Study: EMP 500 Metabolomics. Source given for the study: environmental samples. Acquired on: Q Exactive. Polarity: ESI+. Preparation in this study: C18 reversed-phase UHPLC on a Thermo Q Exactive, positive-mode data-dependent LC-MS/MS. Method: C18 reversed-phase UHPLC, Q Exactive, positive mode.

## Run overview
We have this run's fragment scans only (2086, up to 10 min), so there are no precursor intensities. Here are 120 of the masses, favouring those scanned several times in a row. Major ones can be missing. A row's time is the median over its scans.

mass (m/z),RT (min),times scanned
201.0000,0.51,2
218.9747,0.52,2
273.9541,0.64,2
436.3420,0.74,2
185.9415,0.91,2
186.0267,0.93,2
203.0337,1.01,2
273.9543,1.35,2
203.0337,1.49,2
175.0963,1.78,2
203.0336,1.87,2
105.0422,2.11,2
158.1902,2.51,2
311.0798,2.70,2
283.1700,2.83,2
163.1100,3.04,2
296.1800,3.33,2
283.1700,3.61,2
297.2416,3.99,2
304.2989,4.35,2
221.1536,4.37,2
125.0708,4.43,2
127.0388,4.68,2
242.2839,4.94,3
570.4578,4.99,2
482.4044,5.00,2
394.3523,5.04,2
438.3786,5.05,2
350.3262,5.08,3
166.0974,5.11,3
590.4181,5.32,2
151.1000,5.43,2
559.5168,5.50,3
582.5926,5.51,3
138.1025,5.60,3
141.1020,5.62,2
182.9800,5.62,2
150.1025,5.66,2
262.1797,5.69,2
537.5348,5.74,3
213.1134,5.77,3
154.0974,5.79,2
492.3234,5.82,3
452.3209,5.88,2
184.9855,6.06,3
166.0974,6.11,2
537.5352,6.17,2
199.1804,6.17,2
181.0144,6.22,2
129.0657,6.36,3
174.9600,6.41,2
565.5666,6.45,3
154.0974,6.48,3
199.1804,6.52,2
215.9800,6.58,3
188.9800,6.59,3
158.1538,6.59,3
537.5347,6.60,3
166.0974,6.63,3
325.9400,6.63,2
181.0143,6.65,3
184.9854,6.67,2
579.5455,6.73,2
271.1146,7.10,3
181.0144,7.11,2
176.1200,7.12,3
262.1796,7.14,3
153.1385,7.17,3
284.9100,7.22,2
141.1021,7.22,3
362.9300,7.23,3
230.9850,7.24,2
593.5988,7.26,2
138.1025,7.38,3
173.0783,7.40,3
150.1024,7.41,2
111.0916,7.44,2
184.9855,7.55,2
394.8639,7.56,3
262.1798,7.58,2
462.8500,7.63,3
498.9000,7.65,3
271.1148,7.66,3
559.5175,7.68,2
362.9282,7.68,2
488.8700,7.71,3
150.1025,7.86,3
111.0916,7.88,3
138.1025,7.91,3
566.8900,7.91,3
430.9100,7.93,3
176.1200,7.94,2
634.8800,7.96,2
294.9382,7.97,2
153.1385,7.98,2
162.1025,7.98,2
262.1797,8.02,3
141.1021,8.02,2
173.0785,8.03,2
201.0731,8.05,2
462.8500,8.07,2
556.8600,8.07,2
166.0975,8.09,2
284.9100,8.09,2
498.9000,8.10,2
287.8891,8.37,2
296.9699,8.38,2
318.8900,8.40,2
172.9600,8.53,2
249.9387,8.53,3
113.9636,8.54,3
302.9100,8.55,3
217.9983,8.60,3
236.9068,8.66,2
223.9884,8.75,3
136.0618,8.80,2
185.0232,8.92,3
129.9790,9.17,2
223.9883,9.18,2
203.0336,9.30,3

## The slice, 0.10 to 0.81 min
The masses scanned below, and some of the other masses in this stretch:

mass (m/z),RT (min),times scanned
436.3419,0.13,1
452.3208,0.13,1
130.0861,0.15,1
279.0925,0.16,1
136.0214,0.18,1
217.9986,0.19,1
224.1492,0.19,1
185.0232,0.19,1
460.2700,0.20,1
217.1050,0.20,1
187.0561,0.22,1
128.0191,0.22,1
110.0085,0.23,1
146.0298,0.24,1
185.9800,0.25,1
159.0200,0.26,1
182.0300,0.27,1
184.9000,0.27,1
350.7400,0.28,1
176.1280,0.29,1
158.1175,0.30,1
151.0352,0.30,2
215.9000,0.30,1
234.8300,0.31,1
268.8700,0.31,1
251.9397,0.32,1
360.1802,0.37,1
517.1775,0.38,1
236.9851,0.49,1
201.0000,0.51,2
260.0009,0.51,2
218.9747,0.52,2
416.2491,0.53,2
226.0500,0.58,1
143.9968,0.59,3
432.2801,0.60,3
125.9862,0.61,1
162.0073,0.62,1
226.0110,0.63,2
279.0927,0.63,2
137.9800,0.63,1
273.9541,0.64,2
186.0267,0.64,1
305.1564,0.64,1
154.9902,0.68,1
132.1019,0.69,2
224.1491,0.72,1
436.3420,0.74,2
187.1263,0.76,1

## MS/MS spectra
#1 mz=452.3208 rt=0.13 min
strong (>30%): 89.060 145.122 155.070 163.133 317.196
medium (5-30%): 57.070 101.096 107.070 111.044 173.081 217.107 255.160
[M+NH4]+ of C22H42O8, probably Bis[2-(2-butoxyethoxy)ethyl] hexandioate, CCCCOCCOCCOC(=O)CCCCC(=O)OCCOCCOCCCC.
Chance of each structure for C22H42O8 [M+NH4]+: Bis[2-(2-butoxyethoxy)ethyl] hexandioate, CCCCOCCOCCOC(=O)CCCCC(=O)OCCOCCOCCCC: 0.70; bis[2-(2-butoxyethoxy)ethyl] 2-propylpropanedioate, CCCCOCCOCCOC(=O)C(CCC)C(=O)OCCOCCOCCCC: 0.03; not listed: 0.27
Peak assignments: 217.107 C10H17O5+; 173.081 C8H13O4+; 163.133 C8H19O3+ (*OCCOCCOCCCC); 155.070 C8H11O3+; 145.122 C8H17O2+ (*CCOCCOCCCC); 111.044 C6H7O2+; 107.070 C4H11O3+; 101.096 C6H13O+ (*CCOCCCC); 89.060 C4H9O2+; 57.070 C4H9+ (*CCCC)

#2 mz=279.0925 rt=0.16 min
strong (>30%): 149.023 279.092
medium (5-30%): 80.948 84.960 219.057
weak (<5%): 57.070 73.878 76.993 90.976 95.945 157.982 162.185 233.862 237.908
The ion is C18H16OP+.

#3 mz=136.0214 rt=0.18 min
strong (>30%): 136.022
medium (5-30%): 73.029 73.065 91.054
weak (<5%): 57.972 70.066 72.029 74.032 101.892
Unknown.

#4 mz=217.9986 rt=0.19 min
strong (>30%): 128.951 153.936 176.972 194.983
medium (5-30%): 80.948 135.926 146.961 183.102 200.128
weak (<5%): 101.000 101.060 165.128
Likely inorganic or metal-containing ion.

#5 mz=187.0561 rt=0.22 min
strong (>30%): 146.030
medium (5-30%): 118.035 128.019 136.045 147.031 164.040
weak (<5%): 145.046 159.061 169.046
Likely magnesium adduct ion: MgC5H11N2O4+.

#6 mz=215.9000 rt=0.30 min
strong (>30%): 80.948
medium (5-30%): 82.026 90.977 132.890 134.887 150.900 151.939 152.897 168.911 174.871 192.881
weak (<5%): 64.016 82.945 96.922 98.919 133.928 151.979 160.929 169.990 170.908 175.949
Likely inorganic or metal-containing ion.

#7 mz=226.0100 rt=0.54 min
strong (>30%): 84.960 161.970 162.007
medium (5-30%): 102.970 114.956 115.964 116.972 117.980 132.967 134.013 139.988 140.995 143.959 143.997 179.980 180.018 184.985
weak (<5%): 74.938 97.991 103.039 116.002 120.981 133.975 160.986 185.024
Likely inorganic or metal-containing ion.

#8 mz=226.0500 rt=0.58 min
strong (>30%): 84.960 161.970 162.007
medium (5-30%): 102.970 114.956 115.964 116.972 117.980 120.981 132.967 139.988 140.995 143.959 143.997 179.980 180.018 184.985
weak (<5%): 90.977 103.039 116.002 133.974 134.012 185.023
Likely calcium adduct ion: CaC7H12N3O3+.

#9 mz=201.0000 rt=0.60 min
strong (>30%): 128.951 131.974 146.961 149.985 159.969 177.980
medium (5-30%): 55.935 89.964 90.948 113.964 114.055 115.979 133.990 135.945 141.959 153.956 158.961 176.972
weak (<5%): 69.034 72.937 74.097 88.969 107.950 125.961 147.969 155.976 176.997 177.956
Likely inorganic or metal-containing ion.

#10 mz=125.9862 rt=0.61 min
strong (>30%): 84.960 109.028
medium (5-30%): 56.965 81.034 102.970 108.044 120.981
Likely calcium adduct ion: CaC3H4NO2+.

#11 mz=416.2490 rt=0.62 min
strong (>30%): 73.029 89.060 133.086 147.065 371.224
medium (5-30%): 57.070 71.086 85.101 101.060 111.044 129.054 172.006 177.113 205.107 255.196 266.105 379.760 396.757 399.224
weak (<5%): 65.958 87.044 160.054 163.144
Tentative composition C17H38NO10+.
Chance of each structure for C17H34O10 [M+NH4]+: O=COCCOCCOCCOCCOCCOCCOCCOCCO (in silico): 0.15; O=C(O)CCOCCOCCOCCOCCOCCOCCOCCO: 0.07; not listed: 0.78
Peak assignments: 399.224 C17H35O10+ (NH3 lost); 255.196 C15H27O3+; 205.107 C9H17O5+; 147.065 C6H11O4+; 133.086 C6H13O3+; 129.054 C6H9O3+; 111.044 C6H7O2+; 101.060 C5H9O2+; 89.060 C4H9O2+; 87.044 C4H7O2+; 85.101 C6H13+; 73.029 C3H5O2+; 71.086 C5H11+; 57.070 C4H9+

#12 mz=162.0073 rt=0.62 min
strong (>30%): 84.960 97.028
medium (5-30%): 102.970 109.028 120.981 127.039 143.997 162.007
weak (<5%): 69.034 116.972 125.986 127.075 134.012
Likely calcium adduct ion: CaC3H8NO4+.

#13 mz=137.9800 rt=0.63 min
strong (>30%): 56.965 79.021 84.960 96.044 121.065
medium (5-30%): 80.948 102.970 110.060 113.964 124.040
No confident match or formula.

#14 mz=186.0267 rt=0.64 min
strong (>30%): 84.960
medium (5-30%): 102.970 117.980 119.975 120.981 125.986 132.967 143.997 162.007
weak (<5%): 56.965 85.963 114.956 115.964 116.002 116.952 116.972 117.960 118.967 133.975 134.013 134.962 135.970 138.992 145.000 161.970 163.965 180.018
Likely inorganic or metal-containing ion.

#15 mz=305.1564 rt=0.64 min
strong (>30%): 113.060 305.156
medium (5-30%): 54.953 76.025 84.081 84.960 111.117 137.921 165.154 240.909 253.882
By mass alone: 113.060 C6H9O2+, 111.117 C8H15+, 84.081 C5H10N+.

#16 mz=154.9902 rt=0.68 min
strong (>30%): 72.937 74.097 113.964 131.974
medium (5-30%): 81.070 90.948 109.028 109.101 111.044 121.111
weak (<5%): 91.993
Likely inorganic or metal-containing ion.

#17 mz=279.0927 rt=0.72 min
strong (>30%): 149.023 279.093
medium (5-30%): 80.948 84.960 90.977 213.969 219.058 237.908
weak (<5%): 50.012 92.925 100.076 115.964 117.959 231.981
The ion is C18H16OP+.

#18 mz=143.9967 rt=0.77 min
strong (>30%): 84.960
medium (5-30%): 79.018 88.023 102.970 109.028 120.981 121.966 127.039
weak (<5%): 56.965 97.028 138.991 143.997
Likely inorganic or metal-containing ion.

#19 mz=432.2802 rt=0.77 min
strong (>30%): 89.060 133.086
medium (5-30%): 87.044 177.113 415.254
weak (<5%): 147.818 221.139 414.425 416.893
[M+NH4]+ of C18H38O10, probably Nonaethylene glycol, OCCOCCOCCOCCOCCOCCOCCOCCOCCO. Class: Organooxygen compounds.
Chance of each structure for C18H38O10 [M+NH4]+: Nonaethylene glycol, OCCOCCOCCOCCOCCOCCOCCOCCOCCO: 0.88; not listed: 0.12
Peak assignments: 415.254 C18H39O10+ (NH3 lost); 177.113 C8H17O4+ (*CCOCCOCCOCCO); 133.086 C6H13O3+ (*CCOCCOCCO); 89.060 C4H9O2+ (*CCOCCO); 87.044 C4H7O2+

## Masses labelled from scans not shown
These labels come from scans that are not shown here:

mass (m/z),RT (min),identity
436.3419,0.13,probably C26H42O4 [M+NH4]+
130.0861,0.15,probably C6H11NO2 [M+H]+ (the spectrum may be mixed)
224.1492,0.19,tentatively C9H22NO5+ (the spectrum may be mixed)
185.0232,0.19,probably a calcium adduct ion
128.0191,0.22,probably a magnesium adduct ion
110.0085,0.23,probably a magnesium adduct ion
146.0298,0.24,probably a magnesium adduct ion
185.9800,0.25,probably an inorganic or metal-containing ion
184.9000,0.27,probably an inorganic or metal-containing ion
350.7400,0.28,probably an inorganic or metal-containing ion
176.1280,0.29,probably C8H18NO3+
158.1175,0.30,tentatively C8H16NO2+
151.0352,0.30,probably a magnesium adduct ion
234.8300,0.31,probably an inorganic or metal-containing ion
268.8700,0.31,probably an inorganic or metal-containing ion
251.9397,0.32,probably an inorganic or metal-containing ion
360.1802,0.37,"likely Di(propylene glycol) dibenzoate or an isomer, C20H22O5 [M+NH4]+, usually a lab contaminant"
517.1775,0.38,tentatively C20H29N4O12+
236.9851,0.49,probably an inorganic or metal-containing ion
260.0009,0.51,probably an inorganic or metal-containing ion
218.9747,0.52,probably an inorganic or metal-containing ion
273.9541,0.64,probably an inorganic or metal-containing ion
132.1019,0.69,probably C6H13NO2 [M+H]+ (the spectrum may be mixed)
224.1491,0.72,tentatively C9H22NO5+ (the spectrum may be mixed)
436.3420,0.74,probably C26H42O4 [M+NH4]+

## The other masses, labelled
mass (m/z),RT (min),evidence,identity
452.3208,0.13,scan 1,"likely Bis[2-(2-butoxyethoxy)ethyl] hexandioate, C22H42O8 [M+NH4]+, usually a lab contaminant"
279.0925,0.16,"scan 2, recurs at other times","probably C18H16OP+ (perhaps background, or a peak's tail)"
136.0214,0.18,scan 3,unlabelled
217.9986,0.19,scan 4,probably an inorganic or metal-containing ion
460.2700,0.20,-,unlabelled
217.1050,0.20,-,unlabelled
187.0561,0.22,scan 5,probably a magnesium adduct ion
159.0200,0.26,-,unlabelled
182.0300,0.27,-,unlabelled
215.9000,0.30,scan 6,probably an inorganic or metal-containing ion
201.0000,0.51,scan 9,probably an inorganic or metal-containing ion
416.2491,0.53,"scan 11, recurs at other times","tentatively C17H38NO10+ (perhaps background, or a peak's tail)"
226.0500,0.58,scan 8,probably a calcium adduct ion
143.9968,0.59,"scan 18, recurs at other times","probably an inorganic or metal-containing ion (perhaps background, or a peak's tail)"
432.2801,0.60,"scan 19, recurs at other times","likely Nonaethylene glycol, C18H38O10 [M+NH4]+, usually a lab contaminant (perhaps background, or a peak's tail)"
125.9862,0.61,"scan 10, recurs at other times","probably a calcium adduct ion (perhaps background, or a peak's tail)"
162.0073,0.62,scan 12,probably a calcium adduct ion
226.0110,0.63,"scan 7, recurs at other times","probably an inorganic or metal-containing ion (perhaps background, or a peak's tail)"
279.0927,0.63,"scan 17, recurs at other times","probably C18H16OP+ (perhaps background, or a peak's tail)"
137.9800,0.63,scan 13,unlabelled
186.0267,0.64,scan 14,probably an inorganic or metal-containing ion
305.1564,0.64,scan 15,unlabelled
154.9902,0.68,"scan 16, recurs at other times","probably an inorganic or metal-containing ion (perhaps background, or a peak's tail)"
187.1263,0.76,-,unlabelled